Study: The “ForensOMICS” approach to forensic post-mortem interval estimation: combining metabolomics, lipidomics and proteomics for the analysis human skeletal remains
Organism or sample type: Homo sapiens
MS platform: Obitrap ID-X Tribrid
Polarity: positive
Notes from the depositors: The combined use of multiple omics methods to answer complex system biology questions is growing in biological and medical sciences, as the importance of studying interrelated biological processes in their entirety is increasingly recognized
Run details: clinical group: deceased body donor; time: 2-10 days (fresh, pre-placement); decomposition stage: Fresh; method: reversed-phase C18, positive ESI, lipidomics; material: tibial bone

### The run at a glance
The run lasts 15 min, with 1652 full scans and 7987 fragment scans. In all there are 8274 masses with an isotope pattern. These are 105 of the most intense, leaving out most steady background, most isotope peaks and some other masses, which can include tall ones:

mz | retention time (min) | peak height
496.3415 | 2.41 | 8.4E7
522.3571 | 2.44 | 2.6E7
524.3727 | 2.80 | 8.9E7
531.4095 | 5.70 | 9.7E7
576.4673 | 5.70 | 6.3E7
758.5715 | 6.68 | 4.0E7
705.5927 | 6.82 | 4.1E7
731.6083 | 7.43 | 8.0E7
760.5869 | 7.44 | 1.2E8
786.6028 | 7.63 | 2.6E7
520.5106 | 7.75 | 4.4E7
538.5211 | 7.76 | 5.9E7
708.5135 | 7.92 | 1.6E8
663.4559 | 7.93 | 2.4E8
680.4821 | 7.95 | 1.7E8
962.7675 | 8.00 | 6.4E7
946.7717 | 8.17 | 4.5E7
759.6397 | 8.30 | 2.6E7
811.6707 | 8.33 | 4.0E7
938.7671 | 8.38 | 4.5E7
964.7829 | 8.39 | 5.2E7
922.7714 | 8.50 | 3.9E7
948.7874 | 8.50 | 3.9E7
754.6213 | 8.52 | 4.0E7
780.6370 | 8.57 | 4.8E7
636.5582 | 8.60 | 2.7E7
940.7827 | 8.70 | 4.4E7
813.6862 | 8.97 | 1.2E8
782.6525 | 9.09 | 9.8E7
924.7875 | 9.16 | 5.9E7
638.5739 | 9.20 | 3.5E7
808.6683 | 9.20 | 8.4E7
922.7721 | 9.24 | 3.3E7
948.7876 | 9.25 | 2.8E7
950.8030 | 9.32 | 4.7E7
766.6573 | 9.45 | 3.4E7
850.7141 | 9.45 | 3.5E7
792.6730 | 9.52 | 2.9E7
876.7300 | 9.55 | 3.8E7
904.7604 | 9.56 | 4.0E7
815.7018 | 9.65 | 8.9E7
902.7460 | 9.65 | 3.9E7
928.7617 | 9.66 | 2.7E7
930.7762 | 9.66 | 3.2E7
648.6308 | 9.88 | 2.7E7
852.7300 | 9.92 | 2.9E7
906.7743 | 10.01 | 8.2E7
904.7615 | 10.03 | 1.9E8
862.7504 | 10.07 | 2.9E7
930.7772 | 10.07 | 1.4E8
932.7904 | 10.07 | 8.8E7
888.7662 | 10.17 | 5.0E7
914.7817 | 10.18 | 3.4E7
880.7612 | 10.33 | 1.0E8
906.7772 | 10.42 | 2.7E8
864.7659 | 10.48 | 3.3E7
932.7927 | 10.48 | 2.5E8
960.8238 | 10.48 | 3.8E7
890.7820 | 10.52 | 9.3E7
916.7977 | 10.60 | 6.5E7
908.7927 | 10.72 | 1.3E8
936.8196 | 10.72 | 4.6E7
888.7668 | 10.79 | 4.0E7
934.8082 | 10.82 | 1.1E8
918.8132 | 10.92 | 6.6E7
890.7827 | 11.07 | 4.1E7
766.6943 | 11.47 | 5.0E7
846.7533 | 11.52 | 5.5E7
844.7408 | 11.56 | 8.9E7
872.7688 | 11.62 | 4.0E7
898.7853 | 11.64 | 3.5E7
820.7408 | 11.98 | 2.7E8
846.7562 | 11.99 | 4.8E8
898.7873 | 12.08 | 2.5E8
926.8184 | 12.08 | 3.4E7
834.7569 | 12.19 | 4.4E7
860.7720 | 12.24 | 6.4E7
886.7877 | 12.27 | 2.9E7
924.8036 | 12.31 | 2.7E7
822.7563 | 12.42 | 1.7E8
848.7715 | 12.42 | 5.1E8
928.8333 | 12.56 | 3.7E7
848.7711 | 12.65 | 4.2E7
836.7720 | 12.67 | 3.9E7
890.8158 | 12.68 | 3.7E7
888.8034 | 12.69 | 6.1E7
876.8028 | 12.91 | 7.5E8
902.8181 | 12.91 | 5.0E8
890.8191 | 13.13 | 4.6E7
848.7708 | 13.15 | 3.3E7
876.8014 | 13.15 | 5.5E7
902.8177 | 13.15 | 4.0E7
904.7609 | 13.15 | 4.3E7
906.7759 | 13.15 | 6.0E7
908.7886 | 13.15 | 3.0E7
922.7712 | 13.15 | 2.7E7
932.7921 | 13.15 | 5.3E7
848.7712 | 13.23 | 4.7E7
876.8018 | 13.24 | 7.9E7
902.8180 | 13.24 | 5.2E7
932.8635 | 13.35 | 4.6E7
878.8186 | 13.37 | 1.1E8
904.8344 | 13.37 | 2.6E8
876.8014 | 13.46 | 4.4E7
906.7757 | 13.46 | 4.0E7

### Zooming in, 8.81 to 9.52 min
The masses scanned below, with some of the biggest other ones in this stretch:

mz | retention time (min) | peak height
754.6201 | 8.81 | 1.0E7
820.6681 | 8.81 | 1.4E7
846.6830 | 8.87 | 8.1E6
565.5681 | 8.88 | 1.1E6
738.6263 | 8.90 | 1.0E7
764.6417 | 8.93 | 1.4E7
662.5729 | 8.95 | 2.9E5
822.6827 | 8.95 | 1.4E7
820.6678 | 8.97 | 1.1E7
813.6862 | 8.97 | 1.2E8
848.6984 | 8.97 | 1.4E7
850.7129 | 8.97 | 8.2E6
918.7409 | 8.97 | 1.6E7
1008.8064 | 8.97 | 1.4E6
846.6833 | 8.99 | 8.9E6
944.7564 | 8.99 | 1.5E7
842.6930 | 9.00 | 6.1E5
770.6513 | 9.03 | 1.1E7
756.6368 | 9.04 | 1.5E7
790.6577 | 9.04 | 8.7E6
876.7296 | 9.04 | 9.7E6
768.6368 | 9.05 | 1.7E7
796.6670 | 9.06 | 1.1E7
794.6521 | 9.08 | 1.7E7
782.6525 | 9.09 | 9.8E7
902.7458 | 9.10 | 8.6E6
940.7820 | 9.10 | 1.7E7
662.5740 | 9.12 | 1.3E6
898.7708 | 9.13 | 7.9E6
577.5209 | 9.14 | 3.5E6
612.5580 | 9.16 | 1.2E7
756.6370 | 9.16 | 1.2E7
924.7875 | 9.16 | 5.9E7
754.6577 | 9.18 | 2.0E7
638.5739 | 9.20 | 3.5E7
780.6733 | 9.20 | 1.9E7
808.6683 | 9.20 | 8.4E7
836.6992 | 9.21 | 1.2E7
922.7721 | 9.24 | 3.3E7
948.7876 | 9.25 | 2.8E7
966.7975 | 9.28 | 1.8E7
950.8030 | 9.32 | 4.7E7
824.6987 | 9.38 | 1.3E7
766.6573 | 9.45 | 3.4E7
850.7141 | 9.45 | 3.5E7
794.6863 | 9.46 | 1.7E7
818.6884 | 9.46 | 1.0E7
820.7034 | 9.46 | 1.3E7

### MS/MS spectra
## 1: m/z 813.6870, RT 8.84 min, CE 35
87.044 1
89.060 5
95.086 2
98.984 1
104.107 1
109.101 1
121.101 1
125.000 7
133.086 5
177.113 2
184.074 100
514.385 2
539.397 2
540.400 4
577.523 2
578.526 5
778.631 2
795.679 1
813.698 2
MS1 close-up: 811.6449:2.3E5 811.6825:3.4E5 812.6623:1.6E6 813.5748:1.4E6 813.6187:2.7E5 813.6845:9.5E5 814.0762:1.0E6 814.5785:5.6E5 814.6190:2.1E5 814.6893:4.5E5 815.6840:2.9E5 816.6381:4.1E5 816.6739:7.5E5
Lipid SM 42:2;O2 (C47H93N2O6P, [M+H]+); chains and positions are not fixed.
Peak assignments:
  125.000 C2H6O4P+
  184.074 C5H15NO4P+
  578.526 C33H73NO4P+

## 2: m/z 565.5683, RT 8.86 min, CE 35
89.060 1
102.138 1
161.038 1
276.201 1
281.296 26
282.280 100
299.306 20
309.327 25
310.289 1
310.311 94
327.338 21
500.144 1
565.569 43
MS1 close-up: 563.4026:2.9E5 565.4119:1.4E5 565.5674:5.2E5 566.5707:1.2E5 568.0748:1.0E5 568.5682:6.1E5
Composition C36H73N2O2+; not identified further. Likely class: Fatty Acyls.
Peak assignments:
  281.296 C18H37N2+
  282.280 C18H36NO+
  299.306 C18H39N2O+
  309.327 C20H41N2+
  310.311 C20H40NO+
  327.338 C20H43N2O+
  565.569 C36H73N2O2+ precursor

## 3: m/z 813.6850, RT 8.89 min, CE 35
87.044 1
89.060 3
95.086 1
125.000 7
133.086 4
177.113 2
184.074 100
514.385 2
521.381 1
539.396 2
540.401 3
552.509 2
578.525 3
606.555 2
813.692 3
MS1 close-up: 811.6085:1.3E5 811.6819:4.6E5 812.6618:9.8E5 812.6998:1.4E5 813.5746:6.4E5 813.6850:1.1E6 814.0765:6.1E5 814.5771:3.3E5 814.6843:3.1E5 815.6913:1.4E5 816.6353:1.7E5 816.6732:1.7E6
Lipid SM 42:2;O2 (C47H93N2O6P, [M+H]+); chains and positions are not fixed.
Peak assignments:
  125.000 C2H6O4P+
  184.074 C5H15NO4P+
  813.692 C47H94N2O6P+ precursor

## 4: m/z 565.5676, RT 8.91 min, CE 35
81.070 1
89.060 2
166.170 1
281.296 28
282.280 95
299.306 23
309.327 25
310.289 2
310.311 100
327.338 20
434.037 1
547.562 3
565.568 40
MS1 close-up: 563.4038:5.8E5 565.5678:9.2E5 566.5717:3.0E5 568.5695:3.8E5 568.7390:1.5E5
Composition C36H73N2O2+; not identified further. Likely class: Fatty Acyls.
Peak assignments:
  281.296 C18H37N2+
  282.280 C18H36NO+
  299.306 C18H39N2O+
  309.327 C20H41N2+
  310.311 C20H40NO+
  327.338 C20H43N2O+
  565.568 C36H73N2O2+ precursor

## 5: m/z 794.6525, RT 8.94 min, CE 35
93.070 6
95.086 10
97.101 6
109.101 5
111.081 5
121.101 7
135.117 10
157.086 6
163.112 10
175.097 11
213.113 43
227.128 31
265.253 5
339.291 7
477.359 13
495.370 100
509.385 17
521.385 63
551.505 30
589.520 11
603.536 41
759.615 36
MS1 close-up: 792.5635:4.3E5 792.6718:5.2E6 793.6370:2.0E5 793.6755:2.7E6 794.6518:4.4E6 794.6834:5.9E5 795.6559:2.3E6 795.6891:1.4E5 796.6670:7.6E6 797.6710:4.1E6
Ion C47H88NO8+, likely [M+NH4]+ of C47H84O8; structure open. Likely class: Glycerolipids.
Peak assignments:
  93.070 C7H9+
  95.086 C7H11+
  97.101 C7H13+
  109.101 C8H13+
  111.081 C7H11O+
  157.086 C8H13O3+
  163.112 C11H15O+
  175.097 C8H15O4+
  213.113 C11H17O4+
  227.128 C12H19O4+
  265.253 C18H33O+
  339.291 C21H39O3+
  477.359 C29H49O5+
  495.370 C29H51O6+
  509.385 C30H53O6+
  521.385 C31H53O6+
  551.505 C35H67O4+
  589.520 C38H69O4+
  603.536 C39H71O4+
  759.615 C47H83O7+ (H2O + NH3 lost)

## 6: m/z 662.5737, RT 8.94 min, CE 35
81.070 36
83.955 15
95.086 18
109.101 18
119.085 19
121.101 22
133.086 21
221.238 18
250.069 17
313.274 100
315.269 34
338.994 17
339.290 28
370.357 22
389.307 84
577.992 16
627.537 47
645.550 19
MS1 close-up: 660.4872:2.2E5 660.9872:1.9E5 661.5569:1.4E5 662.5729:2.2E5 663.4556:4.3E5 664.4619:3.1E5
Level 3: DG 16:0_22:4 | C41H72O5 | [M+NH4]+.
Peak assignments:
  81.070 C6H9+
  95.086 C7H11+
  109.101 C8H13+
  119.085 C9H11+
  313.274 C19H37O3+
  315.269 C22H35O+
  339.290 C21H39O3+
  389.307 C25H41O3+
  627.537 C41H71O4+ (H2O + NH3 lost)

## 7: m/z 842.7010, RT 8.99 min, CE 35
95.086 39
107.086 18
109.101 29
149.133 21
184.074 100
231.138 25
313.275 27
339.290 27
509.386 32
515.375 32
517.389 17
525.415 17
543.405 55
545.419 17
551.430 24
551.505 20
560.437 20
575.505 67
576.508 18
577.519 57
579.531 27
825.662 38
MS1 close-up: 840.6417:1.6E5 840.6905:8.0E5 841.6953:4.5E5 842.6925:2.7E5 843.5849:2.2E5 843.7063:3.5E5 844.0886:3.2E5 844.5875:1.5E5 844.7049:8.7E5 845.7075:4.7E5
Formula only (level 4): ion C49H97NO7P+; adduct uncertain.
Peak assignments:
  95.086 C7H11+
  107.086 C8H11+
  109.101 C8H13+
  149.133 C11H17+
  184.074 C5H15NO4P+
  231.138 C15H19O2+
  313.275 C19H37O3+
  339.290 C21H39O3+
  551.505 C35H67O4+
  575.505 C37H67O4+
  577.519 C37H69O4+

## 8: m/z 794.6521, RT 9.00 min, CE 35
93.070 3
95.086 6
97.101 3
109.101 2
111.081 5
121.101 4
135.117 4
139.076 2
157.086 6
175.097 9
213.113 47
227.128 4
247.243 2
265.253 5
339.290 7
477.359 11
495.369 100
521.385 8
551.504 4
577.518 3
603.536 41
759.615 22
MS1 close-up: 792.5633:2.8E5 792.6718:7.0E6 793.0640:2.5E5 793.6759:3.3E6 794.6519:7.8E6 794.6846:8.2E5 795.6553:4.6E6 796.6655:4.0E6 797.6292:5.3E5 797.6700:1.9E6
Ion C47H88NO8+, likely [M+NH4]+ of C47H84O8; structure open. Likely class: Glycerolipids.
Peak assignments:
  95.086 C7H11+
  111.081 C7H11O+
  157.086 C8H13O3+
  175.097 C8H15O4+
  213.113 C11H17O4+
  265.253 C18H33O+
  339.290 C21H39O3+
  477.359 C29H49O5+
  495.369 C29H51O6+
  521.385 C31H53O6+
  551.504 C35H67O4+
  603.536 C39H71O4+
  759.615 C47H83O7+ (H2O + NH3 lost)

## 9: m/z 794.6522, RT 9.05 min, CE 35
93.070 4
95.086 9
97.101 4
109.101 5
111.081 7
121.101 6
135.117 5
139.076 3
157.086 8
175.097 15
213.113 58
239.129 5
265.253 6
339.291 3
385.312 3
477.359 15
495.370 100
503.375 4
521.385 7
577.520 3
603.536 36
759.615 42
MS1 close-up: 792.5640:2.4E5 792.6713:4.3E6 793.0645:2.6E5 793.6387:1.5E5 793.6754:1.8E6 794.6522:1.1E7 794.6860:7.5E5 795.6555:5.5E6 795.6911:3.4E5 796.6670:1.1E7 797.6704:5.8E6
Ion C47H88NO8+, likely [M+NH4]+ of C47H84O8; structure open. Likely class: Glycerolipids.
Peak assignments:
  95.086 C7H11+
  109.101 C8H13+
  111.081 C7H11O+
  157.086 C8H13O3+
  175.097 C8H15O4+
  213.113 C11H17O4+
  239.129 C13H19O4+
  265.253 C18H33O+
  477.359 C29H49O5+
  495.370 C29H51O6+
  521.385 C31H53O6+
  603.536 C39H71O4+
  759.615 C47H83O7+ (H2O + NH3 lost)

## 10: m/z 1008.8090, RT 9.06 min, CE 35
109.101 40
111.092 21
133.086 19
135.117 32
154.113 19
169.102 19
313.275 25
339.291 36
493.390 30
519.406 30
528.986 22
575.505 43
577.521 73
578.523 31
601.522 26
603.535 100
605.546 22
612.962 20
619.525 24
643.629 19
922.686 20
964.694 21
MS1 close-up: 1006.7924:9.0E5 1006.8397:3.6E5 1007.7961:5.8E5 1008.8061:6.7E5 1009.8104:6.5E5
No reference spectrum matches. Formula: undetermined. Small ions: 169.102 C13H13+, 133.086 C6H13O3+, 111.092 C6H11N2+, 109.101 C8H13+.

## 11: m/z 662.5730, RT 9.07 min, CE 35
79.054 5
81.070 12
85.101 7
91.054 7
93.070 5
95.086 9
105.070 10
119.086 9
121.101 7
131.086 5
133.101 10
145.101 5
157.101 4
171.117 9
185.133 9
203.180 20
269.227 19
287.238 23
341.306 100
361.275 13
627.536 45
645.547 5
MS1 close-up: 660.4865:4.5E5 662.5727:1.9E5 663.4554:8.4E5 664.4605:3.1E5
Lipid: DG 18:0_20:4 (C41H72O5, [M+NH4]+). Chain lengths come from the fragments; sn-positions and double-bond positions are open.
Peak assignments:
  79.054 C6H7+
  81.070 C6H9+
  85.101 C6H13+
  91.054 C7H7+
  93.070 C7H9+
  95.086 C7H11+
  105.070 C8H9+
  119.086 C9H11+
  131.086 C10H11+
  133.101 C10H13+
  145.101 C11H13+
  157.101 C12H13+
  171.117 C13H15+
  185.133 C14H17+
  203.180 C15H23+
  269.227 C20H29+
  287.238 C20H31O+
  341.306 C21H41O3+
  361.275 C23H37O3+
  627.536 C41H71O4+ (H2O + NH3 lost)
  645.547 C41H73O5+ (NH3 lost)

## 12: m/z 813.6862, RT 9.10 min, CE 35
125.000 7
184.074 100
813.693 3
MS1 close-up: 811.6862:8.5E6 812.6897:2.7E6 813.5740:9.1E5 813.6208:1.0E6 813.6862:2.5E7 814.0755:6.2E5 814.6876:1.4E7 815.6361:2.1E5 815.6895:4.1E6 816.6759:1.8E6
Lipid SM 42:2;O2 (C47H93N2O6P, [M+H]+); chains and positions are not fixed.
Peak assignments:
  125.000 C2H6O4P+
  184.074 C5H15NO4P+
  813.693 C47H94N2O6P+ precursor

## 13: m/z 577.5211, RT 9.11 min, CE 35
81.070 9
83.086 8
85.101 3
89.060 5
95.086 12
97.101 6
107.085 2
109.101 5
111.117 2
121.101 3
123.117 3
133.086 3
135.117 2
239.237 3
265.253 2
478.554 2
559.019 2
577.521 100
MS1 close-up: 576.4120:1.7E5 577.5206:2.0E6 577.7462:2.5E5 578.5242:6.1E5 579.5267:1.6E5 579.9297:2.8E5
Ion C37H69O4+, likely [M+H-H2O]+ of C37H70O5; structure open.
Peak assignments:
  81.070 C6H9+
  83.086 C6H11+
  85.101 C6H13+
  95.086 C7H11+
  97.101 C7H13+
  107.085 C8H11+
  109.101 C8H13+
  111.117 C8H15+
  123.117 C9H15+
  239.237 C16H31O+
  265.253 C18H33O+
  577.521 C37H69O4+ precursor

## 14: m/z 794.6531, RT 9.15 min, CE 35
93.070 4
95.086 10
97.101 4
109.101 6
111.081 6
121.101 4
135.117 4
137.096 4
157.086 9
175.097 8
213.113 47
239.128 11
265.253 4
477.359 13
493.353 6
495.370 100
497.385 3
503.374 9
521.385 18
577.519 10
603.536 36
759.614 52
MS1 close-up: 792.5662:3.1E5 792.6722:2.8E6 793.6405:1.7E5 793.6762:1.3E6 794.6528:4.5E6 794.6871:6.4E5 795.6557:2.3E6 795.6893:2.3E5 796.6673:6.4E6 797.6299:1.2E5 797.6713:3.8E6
Ion C47H88NO8+, likely [M+NH4]+ of C47H84O8; structure open. Likely class: Glycerolipids.
Peak assignments:
  93.070 C7H9+
  95.086 C7H11+
  109.101 C8H13+
  111.081 C7H11O+
  157.086 C8H13O3+
  175.097 C8H15O4+
  213.113 C11H17O4+
  239.128 C13H19O4+
  477.359 C29H49O5+
  493.353 C29H49O6+
  495.370 C29H51O6+
  521.385 C31H53O6+
  577.519 C37H69O4+
  603.536 C39H71O4+
  759.614 C47H83O7+ (H2O + NH3 lost)

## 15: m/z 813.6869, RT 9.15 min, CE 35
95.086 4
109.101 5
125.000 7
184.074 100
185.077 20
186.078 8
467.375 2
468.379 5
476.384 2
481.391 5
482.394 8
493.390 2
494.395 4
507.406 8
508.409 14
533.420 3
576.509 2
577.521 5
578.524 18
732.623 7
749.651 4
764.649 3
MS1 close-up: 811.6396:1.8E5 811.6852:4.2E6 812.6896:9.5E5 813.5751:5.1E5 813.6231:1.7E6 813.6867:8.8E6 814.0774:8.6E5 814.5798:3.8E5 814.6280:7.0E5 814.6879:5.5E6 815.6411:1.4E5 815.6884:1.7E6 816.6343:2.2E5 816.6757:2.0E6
Level 3: SM 42:2;O2 | C47H93N2O6P | [M+H]+.
Peak assignments:
  95.086 C7H11+
  109.101 C8H13+
  125.000 C2H6O4P+
  184.074 C5H15NO4P+

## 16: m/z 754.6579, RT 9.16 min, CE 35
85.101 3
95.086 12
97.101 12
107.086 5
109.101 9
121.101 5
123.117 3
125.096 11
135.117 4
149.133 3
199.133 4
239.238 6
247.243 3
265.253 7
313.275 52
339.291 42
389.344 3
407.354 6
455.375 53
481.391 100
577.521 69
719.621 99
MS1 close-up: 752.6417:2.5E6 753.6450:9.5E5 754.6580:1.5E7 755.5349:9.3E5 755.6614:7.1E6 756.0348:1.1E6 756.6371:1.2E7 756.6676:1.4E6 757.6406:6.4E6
Composition C45H88NO7+; not identified further. Likely class: Glycerolipids.
Peak assignments:
  95.086 C7H11+
  97.101 C7H13+
  107.086 C8H11+
  109.101 C8H13+
  125.096 C8H13O+
  239.238 C16H31O+
  265.253 C18H33O+
  313.275 C19H37O3+
  339.291 C21H39O3+
  407.354 C26H47O3+
  455.375 C27H51O5+
  481.391 C29H53O5+
  577.521 C37H69O4+
  719.621 C45H83O6+ (H2O + NH3 lost)

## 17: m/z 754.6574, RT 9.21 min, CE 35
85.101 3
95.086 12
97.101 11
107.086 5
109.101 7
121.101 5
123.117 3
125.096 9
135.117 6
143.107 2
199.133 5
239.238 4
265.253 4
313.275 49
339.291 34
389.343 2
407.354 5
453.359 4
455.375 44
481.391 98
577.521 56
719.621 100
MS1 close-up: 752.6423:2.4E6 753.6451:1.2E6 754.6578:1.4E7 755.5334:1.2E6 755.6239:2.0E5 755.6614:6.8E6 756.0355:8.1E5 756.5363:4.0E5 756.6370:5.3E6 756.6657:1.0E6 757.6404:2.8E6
Composition C45H88NO7+; not identified further. Likely class: Glycerolipids.
Peak assignments:
  95.086 C7H11+
  97.101 C7H13+
  107.086 C8H11+
  109.101 C8H13+
  125.096 C8H13O+
  199.133 C11H19O3+
  239.238 C16H31O+
  265.253 C18H33O+
  313.275 C19H37O3+
  339.291 C21H39O3+
  407.354 C26H47O3+
  453.359 C27H49O5+
  455.375 C27H51O5+
  481.391 C29H53O5+
  577.521 C37H69O4+
  719.621 C45H83O6+ (H2O + NH3 lost)

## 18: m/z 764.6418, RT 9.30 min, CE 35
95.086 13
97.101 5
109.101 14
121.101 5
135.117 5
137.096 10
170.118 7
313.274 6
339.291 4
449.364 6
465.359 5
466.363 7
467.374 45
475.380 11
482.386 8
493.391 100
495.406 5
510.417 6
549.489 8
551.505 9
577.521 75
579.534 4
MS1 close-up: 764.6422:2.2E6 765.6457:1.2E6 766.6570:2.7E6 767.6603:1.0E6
Best ion formula, uncertain: C46H86NO7+.
Peak assignments:
  95.086 C7H11+
  97.101 C7H13+
  109.101 C8H13+
  137.096 C9H13O+
  170.118 C9H16NO2+
  313.274 C19H37O3+
  339.291 C21H39O3+
  449.364 C28H49O4+
  465.359 C28H49O5+
  467.374 C28H51O5+
  475.380 C30H51O4+
  482.386 C28H52NO5+
  493.391 C30H53O5+
  495.406 C30H55O5+
  510.417 C30H56NO5+
  549.489 C35H65O4+
  551.505 C35H67O4+
  577.521 C37H69O4+
  579.534 C37H71O4+

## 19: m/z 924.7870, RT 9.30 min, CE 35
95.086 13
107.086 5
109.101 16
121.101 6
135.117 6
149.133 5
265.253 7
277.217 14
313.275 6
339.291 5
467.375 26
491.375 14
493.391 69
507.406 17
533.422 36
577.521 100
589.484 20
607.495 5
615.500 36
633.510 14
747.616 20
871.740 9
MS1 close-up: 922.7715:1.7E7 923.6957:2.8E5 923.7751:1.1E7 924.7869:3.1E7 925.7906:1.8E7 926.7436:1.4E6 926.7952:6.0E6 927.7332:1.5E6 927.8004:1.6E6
Best ion formula, uncertain: C55H106NO9+.
Peak assignments:
  95.086 C7H11+
  107.086 C8H11+
  109.101 C8H13+
  149.133 C11H17+
  265.253 C18H33O+
  277.217 C18H29O2+
  313.275 C19H37O3+
  339.291 C21H39O3+
  467.375 C28H51O5+
  491.375 C30H51O5+
  493.391 C30H53O5+
  507.406 C31H55O5+
  577.521 C37H69O4+
  607.495 C37H67O6+
  871.740 C55H99O7+ (2 H2O + NH3 lost)

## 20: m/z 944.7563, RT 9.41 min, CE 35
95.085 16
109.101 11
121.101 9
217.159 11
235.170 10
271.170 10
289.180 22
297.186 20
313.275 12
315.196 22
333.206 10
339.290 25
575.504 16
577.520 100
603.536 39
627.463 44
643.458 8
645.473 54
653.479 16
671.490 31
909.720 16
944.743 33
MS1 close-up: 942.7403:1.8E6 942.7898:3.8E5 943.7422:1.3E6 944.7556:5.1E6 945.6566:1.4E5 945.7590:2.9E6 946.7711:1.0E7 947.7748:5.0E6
Best ion formula, uncertain: C57H102NO9+. This ion alone may not settle the call.
Peak assignments:
  95.085 C7H11+
  109.101 C8H13+
  217.159 C15H21O+
  235.170 C15H23O2+
  271.170 C18H23O2+
  289.180 C18H25O3+
  297.186 C20H25O2+
  313.275 C19H37O3+
  315.196 C20H27O3+
  333.206 C20H29O4+
  339.290 C21H39O3+
  575.504 C37H67O4+
  577.520 C37H69O4+
  603.536 C39H71O4+
  627.463 C39H63O6+
  643.458 C39H63O7+
  645.473 C39H65O7+
  671.490 C41H67O7+
  909.720 C57H97O8+ (H2O + NH3 lost)

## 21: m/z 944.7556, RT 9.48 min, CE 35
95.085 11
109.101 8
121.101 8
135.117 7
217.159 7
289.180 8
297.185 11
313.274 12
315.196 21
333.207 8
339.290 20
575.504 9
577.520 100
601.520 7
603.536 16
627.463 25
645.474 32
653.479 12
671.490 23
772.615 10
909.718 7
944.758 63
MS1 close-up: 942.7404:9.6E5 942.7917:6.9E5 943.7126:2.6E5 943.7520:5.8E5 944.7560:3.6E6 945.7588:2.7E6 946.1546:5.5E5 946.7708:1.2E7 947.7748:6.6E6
Best ion formula, uncertain: C55H103NNaO9+. This ion alone may not settle the call.
Peak assignments:
  95.085 C7H11+
  109.101 C8H13+
  217.159 C15H21O+
  289.180 C18H25O3+
  297.185 C20H25O2+
  313.274 C19H37O3+
  315.196 C20H27O3+
  333.207 C20H29O4+
  339.290 C21H39O3+
  575.504 C37H67O4+
  577.520 C37H69O4+
  601.520 C39H69O4+
  603.536 C39H71O4+
  944.758 C55H103NNaO9+ precursor

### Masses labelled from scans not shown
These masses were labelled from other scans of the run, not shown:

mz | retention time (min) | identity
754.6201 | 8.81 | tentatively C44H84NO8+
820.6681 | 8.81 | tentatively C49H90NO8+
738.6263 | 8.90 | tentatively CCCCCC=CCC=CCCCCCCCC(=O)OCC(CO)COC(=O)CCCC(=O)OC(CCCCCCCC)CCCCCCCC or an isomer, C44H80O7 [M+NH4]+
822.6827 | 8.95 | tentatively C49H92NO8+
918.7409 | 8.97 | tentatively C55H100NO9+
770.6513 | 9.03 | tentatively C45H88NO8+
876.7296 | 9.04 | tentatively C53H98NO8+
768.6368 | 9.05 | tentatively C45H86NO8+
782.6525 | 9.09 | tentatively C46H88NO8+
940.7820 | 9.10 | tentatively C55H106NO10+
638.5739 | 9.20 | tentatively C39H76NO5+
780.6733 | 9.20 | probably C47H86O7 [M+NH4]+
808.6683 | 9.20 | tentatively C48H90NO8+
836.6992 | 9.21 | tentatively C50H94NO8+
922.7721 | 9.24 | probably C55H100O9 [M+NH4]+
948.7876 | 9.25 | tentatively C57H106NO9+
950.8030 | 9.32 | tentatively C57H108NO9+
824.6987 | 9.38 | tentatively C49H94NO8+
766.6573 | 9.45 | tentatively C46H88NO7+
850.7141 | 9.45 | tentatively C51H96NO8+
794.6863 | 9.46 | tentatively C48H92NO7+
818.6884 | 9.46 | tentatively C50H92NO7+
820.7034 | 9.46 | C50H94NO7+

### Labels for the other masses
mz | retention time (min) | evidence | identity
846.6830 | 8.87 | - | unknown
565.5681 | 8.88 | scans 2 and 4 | C36H73N2O2+
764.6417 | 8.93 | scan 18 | tentatively C46H86NO7+
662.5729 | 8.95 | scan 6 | DG 16:0_22:4, C41H72O5 [M+NH4]+
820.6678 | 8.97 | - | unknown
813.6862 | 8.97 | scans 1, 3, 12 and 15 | SM 42:2;O2, C47H93N2O6P [M+H]+
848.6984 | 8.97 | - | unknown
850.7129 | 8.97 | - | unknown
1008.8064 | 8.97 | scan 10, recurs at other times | unknown (perhaps background, or a peak's tail)
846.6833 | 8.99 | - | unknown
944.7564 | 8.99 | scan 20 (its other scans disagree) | tentatively C57H102NO9+
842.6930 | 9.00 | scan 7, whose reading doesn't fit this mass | unknown
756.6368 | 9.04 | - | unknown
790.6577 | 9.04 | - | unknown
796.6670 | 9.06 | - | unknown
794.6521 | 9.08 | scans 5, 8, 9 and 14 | probably C47H84O8 [M+NH4]+
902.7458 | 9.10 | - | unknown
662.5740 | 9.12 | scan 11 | DG 18:0_20:4, C41H72O5 [M+NH4]+
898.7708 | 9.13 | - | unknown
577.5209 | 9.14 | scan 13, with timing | C37H69O4+, probably an in-source fragment of the molecule that gives 924.7875 (tentatively C55H106NO9+)
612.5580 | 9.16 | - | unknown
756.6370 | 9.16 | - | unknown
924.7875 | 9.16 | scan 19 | tentatively C55H106NO9+
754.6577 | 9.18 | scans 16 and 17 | C45H88NO7+
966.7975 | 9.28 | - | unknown